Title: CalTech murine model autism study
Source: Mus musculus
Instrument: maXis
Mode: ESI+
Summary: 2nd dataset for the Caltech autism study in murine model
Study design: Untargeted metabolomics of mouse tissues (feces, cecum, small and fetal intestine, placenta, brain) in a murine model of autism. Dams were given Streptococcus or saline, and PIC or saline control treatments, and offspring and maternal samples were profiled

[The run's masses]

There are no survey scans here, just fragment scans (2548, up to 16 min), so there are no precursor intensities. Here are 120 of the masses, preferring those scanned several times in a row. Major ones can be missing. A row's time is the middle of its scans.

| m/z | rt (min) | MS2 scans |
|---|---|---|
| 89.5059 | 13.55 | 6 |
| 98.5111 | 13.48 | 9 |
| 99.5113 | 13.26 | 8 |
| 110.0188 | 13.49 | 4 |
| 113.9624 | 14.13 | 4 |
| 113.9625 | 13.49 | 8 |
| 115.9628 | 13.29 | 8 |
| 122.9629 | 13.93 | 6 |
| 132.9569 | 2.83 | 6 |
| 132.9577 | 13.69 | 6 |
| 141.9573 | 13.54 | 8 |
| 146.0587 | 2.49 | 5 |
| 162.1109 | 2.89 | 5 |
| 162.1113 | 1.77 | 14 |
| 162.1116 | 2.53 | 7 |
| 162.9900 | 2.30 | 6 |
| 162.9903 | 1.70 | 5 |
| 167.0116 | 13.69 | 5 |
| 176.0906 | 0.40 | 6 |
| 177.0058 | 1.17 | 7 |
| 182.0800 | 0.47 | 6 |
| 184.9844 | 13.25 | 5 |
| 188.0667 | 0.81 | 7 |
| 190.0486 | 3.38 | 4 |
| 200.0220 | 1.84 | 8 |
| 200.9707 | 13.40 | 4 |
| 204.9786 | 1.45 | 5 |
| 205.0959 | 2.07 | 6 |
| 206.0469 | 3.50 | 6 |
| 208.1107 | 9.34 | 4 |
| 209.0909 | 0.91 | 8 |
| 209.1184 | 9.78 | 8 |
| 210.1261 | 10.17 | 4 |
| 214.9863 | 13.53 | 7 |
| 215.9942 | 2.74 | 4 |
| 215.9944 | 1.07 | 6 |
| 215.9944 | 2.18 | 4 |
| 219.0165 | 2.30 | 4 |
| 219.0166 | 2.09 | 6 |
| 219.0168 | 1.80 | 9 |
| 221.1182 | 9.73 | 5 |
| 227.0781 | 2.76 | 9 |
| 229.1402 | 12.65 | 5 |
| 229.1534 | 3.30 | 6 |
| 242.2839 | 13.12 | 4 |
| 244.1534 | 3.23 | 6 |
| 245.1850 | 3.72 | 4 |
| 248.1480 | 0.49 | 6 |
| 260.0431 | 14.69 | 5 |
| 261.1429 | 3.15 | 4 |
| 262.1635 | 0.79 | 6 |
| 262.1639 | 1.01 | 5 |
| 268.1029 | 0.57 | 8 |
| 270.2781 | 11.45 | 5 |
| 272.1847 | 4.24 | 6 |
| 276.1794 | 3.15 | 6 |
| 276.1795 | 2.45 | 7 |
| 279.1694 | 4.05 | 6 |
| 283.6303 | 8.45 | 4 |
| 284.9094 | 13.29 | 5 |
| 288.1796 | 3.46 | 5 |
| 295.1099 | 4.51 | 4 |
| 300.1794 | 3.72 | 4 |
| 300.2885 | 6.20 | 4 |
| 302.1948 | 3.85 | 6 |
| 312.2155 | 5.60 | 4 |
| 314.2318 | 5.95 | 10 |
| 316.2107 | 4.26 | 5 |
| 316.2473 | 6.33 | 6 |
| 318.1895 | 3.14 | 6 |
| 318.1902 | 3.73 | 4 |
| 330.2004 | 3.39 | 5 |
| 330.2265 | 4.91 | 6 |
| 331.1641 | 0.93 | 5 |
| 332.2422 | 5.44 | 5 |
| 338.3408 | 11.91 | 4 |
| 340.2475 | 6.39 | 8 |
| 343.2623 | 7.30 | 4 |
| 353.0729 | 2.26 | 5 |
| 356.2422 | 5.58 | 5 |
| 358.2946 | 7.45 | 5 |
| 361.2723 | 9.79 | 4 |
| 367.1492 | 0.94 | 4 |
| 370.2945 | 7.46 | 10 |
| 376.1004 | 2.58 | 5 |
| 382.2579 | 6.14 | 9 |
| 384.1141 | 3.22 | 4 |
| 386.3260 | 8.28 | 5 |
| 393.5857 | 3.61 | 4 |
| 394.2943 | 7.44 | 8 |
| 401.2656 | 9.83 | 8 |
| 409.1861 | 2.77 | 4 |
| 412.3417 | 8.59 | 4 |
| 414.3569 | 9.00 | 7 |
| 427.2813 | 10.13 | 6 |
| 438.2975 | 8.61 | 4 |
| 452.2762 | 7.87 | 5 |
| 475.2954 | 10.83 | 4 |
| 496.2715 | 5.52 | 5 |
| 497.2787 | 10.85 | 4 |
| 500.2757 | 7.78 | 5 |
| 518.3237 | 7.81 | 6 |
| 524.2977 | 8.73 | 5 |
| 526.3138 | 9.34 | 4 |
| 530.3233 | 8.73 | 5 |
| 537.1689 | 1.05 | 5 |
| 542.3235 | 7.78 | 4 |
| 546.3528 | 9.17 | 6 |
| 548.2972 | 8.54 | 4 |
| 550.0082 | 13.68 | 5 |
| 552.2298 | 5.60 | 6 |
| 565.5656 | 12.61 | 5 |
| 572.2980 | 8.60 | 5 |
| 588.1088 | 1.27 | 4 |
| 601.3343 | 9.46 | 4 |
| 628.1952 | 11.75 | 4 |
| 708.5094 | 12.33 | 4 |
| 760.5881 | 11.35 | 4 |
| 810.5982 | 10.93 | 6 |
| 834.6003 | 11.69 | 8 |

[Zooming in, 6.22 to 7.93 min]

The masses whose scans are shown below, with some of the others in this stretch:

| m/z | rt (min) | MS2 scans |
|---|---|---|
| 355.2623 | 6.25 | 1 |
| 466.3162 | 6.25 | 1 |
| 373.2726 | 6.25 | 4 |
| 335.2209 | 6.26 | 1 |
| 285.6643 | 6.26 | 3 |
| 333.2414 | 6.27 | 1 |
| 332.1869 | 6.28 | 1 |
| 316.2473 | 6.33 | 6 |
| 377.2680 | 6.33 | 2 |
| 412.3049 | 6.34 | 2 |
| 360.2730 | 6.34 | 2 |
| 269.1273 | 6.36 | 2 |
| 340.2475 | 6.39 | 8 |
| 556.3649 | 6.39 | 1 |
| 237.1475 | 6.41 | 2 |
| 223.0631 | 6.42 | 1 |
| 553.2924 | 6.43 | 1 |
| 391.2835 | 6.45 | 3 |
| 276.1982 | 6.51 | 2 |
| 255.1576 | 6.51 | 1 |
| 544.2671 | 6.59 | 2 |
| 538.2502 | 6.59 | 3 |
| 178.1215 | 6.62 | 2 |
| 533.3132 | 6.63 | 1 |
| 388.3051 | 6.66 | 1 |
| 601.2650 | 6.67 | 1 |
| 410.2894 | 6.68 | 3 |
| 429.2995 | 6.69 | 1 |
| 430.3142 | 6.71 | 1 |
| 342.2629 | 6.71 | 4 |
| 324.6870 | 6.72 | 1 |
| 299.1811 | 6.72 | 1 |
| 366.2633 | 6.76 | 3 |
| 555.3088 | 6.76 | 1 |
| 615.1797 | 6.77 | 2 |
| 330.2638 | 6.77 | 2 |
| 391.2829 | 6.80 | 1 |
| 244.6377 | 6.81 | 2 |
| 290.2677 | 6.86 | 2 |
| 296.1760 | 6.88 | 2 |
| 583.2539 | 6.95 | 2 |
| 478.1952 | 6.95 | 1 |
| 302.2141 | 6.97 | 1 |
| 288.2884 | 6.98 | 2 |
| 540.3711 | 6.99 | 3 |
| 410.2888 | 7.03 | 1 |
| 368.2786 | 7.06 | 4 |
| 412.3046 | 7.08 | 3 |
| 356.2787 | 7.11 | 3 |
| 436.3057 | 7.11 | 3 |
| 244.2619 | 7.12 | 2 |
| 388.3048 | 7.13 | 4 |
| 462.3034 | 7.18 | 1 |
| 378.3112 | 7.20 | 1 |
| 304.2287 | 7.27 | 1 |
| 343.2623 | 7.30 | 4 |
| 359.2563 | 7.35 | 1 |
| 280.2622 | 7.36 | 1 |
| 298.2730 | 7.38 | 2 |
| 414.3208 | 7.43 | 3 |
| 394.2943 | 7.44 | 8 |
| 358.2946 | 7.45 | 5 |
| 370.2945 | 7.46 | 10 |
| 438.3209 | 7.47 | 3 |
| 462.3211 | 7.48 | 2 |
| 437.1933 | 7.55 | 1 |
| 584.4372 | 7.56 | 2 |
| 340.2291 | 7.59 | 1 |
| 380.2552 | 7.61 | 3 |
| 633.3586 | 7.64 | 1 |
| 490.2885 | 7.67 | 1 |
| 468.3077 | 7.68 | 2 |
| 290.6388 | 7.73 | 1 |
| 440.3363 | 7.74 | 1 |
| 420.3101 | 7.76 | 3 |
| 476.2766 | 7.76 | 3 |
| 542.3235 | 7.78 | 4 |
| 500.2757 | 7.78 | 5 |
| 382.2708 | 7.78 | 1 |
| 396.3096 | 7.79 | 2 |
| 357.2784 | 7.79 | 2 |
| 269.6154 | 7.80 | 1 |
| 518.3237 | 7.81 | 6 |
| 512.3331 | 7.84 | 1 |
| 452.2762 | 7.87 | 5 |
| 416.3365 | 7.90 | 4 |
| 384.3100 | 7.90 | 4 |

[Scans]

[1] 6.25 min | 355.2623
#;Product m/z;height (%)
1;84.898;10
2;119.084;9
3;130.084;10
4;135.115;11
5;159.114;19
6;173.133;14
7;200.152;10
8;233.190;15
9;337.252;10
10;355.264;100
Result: Composition C24H35O2+; not identified further.

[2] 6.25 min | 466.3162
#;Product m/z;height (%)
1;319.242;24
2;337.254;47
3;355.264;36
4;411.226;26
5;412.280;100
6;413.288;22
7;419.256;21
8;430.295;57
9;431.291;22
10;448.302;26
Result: Tentatively glycocholic acid, CC(CCC(=O)NCC(=O)O)C1CCC2C3C(O)CC4CC(O)CCC4(C)C3CC(O)C12C or a related isomer (C26H43NO6, [M+H]+). (p = 0.56).
Annotated peaks: 319.242 C24H31+ | 337.254 C17H37O6+ | 355.264 C24H35O2+ | 412.280 C26H38NO3+ | 413.288 C23H41O6+ | 430.295 C26H40NO4+ | 448.302 C26H42NO5+

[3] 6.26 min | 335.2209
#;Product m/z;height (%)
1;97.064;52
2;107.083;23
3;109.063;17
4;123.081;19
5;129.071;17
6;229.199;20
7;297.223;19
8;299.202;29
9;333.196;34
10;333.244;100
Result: Ion formula probably C20H31O4+. Much of the strong signal is not assigned to this ion.

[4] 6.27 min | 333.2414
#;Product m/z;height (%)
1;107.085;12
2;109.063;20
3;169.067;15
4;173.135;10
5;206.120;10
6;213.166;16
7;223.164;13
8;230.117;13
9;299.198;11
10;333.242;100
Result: Ion formula probably C21H33O3+.

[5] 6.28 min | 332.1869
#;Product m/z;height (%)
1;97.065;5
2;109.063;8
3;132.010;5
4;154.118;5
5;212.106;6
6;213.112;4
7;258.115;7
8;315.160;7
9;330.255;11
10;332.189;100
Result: Neutral losses: NH3 to 315.160. By mass alone: 97.065 C6H9O+.

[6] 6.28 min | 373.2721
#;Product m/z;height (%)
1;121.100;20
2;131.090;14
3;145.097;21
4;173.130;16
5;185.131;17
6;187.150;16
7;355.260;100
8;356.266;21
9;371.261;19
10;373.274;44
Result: Composition C24H37O3+; not identified further.

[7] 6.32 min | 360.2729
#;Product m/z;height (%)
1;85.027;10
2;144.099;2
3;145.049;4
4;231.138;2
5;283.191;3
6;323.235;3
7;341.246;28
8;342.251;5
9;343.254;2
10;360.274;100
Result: Ion formula probably C19H38NO5+. This scan alone may not settle the call.

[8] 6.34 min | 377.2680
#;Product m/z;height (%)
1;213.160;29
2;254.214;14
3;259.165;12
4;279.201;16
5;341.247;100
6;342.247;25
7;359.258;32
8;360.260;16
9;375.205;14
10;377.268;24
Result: Likely formula C23H36O4 ([M+H]+, ion C23H37O4+).

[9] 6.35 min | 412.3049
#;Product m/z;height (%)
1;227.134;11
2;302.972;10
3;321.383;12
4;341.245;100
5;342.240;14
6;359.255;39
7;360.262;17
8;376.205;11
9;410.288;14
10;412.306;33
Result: Composition C23H42NO5+; not identified further. (p = 0.96).
Candidates for C23H38O5 [M+NH4]+, with the chance of each: Norcholic acid, CC(CC(=O)O)C1CCC2C3C(O)CC4CC(O)CCC4(C)C3CC(O)C12C 0.15 | other 0.85
Annotated peaks: 341.245 C23H33O2+ | 342.240 C22H32NO2+ | 359.255 C23H35O3+ | 412.306 C23H42NO5+ (precursor)

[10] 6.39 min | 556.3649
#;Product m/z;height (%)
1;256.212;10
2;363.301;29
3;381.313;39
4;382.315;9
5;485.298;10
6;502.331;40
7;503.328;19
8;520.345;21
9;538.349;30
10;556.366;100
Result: Likely formula C30H53NO6S ([M+H]+, ion C30H54NO6S+). This scan alone may not settle the call. (p = 0.91).
Annotated peaks: 363.301 C27H39+ | 502.331 C30H48NO3S+ | 520.345 C30H50NO4S+ | 538.349 C30H52NO5S+ | 556.366 C30H54NO6S+ (precursor)

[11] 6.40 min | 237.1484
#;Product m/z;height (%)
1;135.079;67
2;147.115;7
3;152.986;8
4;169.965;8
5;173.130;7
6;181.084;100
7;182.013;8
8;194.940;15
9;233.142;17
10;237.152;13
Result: Composition C14H21O3+; not identified further. This scan alone may not settle the call. (p = 0.94).
Annotated peaks: 135.079 C9H11O+ | 147.115 C11H15+ | 173.130 C13H17+ | 181.084 C10H13O3+

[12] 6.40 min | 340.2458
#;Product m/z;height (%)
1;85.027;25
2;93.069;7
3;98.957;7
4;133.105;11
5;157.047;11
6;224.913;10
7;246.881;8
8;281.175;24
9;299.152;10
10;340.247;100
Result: Ion formula probably C19H34NO4+.

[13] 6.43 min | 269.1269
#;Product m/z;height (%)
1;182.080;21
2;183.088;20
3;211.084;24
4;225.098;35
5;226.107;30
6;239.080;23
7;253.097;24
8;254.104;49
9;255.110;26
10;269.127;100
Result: Likely formula C16H16N2O2 ([M+H]+, ion C16H17N2O2+).

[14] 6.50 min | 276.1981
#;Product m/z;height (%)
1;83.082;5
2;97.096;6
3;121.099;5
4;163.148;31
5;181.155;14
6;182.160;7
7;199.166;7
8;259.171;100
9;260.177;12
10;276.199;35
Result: Formula candidates: C14H30NO2S+ 0.63. If right, neutral C14H29NO2S, [M+H]+. Under C14H30NO2S+: assigned ions: 259.171 C14H27O2S+, 163.148 C12H19+. Neutral losses: NH3 to 259.171.

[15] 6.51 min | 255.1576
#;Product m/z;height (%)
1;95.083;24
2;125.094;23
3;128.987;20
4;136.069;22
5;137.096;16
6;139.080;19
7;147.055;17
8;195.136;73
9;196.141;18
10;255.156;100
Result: Ion formula probably C14H23O4+. This scan alone may not settle the call.

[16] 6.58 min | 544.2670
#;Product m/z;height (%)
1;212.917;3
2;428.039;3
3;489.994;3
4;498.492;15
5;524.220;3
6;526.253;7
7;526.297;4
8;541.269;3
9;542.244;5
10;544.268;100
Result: Neutral losses: H2O to 526.253.

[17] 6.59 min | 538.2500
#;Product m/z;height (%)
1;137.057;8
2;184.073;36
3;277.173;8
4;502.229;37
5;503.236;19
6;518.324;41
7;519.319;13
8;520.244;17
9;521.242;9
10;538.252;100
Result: Neutral losses: 2 H2O to 502.229.

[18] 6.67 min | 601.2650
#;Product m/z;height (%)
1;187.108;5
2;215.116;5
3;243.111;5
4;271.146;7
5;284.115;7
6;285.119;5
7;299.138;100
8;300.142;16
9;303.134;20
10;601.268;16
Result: Ion formula probably C33H37N4O7+. (p = 0.57). Likely class: Tetrapyrroles and derivatives.
Annotated peaks: 187.108 C8H15N2O3+ | 215.116 C13H15N2O+ | 243.111 C14H15N2O2+ | 284.115 C19H14N3+ | 285.119 C11H17N4O5+ | 299.138 C17H19N2O3+ | 601.268 C33H37N4O7+ (precursor)

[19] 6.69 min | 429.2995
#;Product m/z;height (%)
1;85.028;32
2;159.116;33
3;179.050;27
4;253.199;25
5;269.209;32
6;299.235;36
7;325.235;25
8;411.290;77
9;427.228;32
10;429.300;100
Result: Ion formula probably C27H41O4+.

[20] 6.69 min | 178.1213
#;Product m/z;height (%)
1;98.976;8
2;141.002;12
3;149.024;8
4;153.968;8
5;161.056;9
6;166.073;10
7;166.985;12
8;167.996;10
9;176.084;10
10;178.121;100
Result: Ion formula probably C11H16NO+. This scan alone may not settle the call.

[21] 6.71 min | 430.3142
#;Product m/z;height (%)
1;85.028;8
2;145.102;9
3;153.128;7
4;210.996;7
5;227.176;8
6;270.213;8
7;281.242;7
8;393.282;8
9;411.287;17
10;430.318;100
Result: Level 3: CAR 16:1;O2 | C23H43NO6 | [M+H]+.
Annotated peaks: 85.028 C4H5O2+ | 227.176 C17H23+ | 430.318 C23H44NO6+ (precursor)

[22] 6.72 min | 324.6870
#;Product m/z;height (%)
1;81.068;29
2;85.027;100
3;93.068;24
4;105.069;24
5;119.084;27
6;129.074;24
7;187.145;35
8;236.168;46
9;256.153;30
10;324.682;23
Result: By mass alone: 105.069 C8H9+.

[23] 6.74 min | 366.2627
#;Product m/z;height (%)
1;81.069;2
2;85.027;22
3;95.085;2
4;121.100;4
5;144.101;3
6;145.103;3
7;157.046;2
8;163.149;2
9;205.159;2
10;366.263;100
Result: Lipid: CAR 14:3 (C21H35NO4, [M+H]+).
Annotated peaks: 81.069 C6H9+ | 85.027 C4H5O2+ | 95.085 C7H11+ | 121.100 C9H13+ | 144.101 C7H14NO2+ | 366.263 C21H36NO4+ (precursor)

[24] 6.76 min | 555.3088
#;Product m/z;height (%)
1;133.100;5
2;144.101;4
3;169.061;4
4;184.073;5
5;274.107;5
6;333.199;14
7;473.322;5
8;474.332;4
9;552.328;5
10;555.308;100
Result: No confident match or formula.

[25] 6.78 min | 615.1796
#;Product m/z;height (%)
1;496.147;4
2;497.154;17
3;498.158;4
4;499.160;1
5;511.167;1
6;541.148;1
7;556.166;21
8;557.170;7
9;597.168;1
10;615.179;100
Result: Formula candidates: C29H31N2O13+ 0.31.

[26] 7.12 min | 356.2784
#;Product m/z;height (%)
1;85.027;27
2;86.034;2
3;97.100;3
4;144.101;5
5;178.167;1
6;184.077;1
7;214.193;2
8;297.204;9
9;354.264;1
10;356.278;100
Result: Level 3: CAR 13:1 | C20H37NO4 | [M+H]+. Double-bond position and branching are not determined.
Annotated peaks: 85.027 C4H5O2+ | 97.100 C7H13+ | 144.101 C7H14NO2+ | 297.204 C17H29O4+ | 356.278 C20H38NO4+ (precursor)

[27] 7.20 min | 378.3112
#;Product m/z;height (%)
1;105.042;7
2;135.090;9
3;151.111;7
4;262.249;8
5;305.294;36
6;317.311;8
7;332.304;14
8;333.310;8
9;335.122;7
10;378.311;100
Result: Formula candidates: C22H40N3O2+ 0.39. Neutral losses: CH2O2 to 332.304.

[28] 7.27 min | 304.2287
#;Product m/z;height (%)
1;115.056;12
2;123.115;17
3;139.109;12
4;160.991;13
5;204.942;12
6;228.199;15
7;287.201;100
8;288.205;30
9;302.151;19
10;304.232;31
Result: Neutral losses: NH3 to 287.201.

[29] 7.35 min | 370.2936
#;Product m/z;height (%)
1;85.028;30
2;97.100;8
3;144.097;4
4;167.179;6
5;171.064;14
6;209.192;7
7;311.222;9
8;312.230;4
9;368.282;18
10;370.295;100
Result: Composition C21H40NO4+; not identified further. (p = 0.97).
Annotated peaks: 85.028 C4H5O2+ | 97.100 C7H13+ | 167.179 C12H23+ | 171.064 C8H11O4+ | 311.222 C18H31O4+ | 370.295 C21H40NO4+ (precursor)

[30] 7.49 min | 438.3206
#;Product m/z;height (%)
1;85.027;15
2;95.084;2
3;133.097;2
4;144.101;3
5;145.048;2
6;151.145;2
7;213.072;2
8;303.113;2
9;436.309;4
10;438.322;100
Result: acylcarnitine; CAR 18:3;O; C25H43NO5; [M+H]+.
Annotated peaks: 85.027 C4H5O2+ | 95.084 C7H11+ | 144.101 C7H14NO2+ | 145.048 C6H9O4+ | 438.322 C25H44NO5+ (precursor)

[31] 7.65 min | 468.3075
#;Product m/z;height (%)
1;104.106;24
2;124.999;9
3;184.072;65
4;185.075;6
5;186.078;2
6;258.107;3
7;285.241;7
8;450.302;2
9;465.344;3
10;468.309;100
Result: Lipid: LPC 14:0 (C22H46NO7P, [M+H]+).
Annotated peaks: 104.106 C5H14NO+ | 124.999 C2H6O4P+ | 184.072 C5H15NO4P+ | 258.107 C8H21NO6P+ | 285.241 C17H33O3+ | 468.309 C22H47NO7P+ (precursor)

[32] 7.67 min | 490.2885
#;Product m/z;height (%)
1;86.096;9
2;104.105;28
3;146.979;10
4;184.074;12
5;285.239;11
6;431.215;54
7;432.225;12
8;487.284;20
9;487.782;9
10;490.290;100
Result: Elutes with scan 31, and the two masses fit one molecule, C22H46NO7P, as [M+H]+ there and [M+Na]+ here. [M+Na]+ of LPC 14:0, C22H46NO7P. (p = 0.95).
Annotated peaks: 86.096 C5H12N+ | 104.105 C5H14NO+ | 285.239 C17H33O3+ | 431.215 C19H37NaO7P+ | 490.290 C22H46NNaO7P+ (precursor)

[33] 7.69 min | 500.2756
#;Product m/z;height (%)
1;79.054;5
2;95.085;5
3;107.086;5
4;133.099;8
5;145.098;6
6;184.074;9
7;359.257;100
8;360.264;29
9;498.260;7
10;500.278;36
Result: Composition C25H43NO7P+; not identified further. (p = 1.00). Likely class: Glycerophospholipids.
Annotated peaks: 79.054 C6H7+ | 95.085 C7H11+ | 107.086 C8H11+ | 133.099 C10H13+ | 359.257 C23H35O3+ | 360.264 C19H39NO3P+ | 500.278 C25H43NO7P+ (precursor)

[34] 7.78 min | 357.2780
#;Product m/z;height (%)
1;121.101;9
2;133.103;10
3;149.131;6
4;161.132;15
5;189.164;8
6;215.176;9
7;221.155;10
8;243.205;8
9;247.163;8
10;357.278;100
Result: Composition C24H37O2+; not identified further. (p = 0.99).
Annotated peaks: 121.101 C9H13+ | 149.131 C11H17+ | 161.132 C12H17+ | 189.164 C14H21+ | 215.176 C16H23+ | 357.278 C24H37O2+ (precursor)

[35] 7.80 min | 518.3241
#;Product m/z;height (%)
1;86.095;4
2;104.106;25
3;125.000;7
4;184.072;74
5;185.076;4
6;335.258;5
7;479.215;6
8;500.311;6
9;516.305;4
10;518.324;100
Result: Likely formula C26H48NO7P ([M+H]+, ion C26H49NO7P+). (p = 0.85).
Annotated peaks: 86.095 C5H12N+ | 104.106 C5H14NO+ | 125.000 C2H6O4P+ | 184.072 C5H15NO4P+ | 335.258 C21H35O3+ | 500.311 C26H47NO6P+ | 518.324 C26H49NO7P+ (precursor)

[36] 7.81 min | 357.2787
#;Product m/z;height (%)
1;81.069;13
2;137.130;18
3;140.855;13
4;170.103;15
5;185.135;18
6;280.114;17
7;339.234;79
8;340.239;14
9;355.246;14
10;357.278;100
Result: Composition C24H37O2+; not identified further. This scan alone may not settle the call.

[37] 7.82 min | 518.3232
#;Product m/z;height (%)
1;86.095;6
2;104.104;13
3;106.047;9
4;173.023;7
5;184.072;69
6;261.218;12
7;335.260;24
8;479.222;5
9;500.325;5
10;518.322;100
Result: Likely formula C26H48NO7P ([M+H]+, ion C26H49NO7P+). (p = 0.97).
Annotated peaks: 86.095 C5H12N+ | 184.072 C5H15NO4P+ | 261.218 C18H29O+ | 518.322 C26H49NO7P+ (precursor)

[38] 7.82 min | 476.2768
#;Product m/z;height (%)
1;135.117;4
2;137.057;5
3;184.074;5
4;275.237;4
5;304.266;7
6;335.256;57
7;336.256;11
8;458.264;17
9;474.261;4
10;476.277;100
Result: Ion formula probably C23H43NO7P+. (p = 0.80). Likely class: Glycerophospholipids.
Annotated peaks: 135.117 C10H15+ | 275.237 C19H31O+ | 335.256 C21H35O3+ | 458.264 C23H41NO6P+ | 476.277 C23H43NO7P+ (precursor)

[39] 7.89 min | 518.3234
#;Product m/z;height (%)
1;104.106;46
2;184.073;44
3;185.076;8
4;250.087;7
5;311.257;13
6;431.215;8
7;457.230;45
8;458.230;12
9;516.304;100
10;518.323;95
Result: Likely formula C26H48NO7P ([M+H]+, ion C26H49NO7P+).

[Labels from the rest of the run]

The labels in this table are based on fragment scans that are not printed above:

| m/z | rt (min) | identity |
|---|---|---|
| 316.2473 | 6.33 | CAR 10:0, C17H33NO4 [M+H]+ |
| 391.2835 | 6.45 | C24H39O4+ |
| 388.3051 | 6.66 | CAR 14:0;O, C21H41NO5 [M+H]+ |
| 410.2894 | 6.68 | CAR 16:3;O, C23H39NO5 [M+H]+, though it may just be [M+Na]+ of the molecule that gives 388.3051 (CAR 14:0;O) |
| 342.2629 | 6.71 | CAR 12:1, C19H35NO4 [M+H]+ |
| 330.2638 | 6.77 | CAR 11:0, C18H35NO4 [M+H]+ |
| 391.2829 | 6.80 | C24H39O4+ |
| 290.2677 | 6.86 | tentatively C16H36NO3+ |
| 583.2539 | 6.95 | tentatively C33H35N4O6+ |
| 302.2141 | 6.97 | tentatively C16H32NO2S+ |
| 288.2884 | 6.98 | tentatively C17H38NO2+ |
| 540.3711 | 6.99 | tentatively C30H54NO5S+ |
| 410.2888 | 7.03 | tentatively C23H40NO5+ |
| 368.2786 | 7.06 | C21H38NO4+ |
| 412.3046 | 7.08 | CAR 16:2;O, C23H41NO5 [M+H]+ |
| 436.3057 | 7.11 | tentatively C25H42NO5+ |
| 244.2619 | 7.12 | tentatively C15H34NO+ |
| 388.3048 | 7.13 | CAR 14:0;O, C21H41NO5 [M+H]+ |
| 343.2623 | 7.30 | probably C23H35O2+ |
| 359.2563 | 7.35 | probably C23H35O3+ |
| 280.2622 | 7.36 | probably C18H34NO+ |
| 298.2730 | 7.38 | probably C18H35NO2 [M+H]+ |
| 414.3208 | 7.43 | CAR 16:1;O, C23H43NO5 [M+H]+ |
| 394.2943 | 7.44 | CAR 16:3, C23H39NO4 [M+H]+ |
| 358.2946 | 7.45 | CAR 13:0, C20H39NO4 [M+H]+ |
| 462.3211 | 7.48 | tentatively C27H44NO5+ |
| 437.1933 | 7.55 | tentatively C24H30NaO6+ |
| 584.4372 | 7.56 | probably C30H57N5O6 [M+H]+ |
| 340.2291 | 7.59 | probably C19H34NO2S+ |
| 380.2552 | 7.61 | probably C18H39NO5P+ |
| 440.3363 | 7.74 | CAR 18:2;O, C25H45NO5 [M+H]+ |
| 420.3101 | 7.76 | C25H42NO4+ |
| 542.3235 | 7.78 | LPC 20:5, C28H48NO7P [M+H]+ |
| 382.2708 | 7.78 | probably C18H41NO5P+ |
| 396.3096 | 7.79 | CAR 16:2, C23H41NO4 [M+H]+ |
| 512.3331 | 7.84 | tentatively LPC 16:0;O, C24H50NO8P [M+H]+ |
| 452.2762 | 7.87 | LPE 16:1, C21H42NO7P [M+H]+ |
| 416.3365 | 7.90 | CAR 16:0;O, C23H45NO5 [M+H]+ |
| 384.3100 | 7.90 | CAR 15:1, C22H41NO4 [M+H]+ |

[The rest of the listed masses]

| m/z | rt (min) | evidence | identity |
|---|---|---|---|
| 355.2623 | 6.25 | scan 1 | probably C24H35O2+ |
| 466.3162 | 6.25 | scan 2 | tentatively glycocholic acid or an isomer, C26H43NO6 [M+H]+ |
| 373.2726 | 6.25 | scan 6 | probably C24H37O3+ |
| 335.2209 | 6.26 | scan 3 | tentatively C20H31O4+ (the spectrum may be mixed) |
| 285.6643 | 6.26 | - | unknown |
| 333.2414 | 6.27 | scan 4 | tentatively C21H33O3+ |
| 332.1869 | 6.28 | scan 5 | unknown |
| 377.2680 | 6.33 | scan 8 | probably C23H36O4 [M+H]+ |
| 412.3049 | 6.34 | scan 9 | C23H42NO5+ |
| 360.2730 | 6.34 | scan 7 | tentatively C19H38NO5+ |
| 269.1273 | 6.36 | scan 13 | probably C16H16N2O2 [M+H]+ |
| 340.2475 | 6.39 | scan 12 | tentatively C19H34NO4+ |
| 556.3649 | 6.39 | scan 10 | probably C30H53NO6S [M+H]+ |
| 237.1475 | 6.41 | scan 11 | probably C14H21O3+ |
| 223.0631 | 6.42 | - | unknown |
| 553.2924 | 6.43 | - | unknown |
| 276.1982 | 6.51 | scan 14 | unknown |
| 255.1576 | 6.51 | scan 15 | tentatively C14H23O4+ |
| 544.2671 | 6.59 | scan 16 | unknown |
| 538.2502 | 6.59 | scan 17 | unknown |
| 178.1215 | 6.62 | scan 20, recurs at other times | tentatively C11H16NO+ (perhaps background, or a peak's tail) |
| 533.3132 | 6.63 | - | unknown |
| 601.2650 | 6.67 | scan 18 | tentatively C33H37N4O7+ |
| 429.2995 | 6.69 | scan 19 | tentatively C27H41O4+ |
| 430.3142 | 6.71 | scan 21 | CAR 16:1;O2, C23H43NO6 [M+H]+ |
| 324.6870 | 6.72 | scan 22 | unknown |
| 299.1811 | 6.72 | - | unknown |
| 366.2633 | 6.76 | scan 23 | CAR 14:3, C21H35NO4 [M+H]+ |
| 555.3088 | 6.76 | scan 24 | unknown |
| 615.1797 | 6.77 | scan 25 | unknown |
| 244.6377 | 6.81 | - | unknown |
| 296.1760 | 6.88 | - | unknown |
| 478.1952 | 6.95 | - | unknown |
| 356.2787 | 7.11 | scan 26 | CAR 13:1, C20H37NO4 [M+H]+ |
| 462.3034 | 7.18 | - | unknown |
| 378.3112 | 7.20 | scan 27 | unknown |
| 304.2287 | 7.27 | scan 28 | unknown |
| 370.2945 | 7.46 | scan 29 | C21H40NO4+ |
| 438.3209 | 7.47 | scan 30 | CAR 18:3;O, C25H43NO5 [M+H]+ |
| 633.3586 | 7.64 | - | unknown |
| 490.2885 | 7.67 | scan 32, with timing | probably [M+Na]+ of the molecule that gives 468.3077 (LPC 14:0) |
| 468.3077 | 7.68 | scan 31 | LPC 14:0, C22H46NO7P [M+H]+ |
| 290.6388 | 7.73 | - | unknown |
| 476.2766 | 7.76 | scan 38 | tentatively C23H43NO7P+ |
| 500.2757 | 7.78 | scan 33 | C25H43NO7P+ |
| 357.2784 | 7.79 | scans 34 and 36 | C24H37O2+ |
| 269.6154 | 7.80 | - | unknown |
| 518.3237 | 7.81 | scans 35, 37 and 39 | probably C26H48NO7P [M+H]+ |

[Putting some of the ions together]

- At 7.68 min, 2 masses probably come from one molecule, LPC 14:0 (C22H46NO7P): 468.3077 [M+H]+ and 490.2885 [M+Na]+.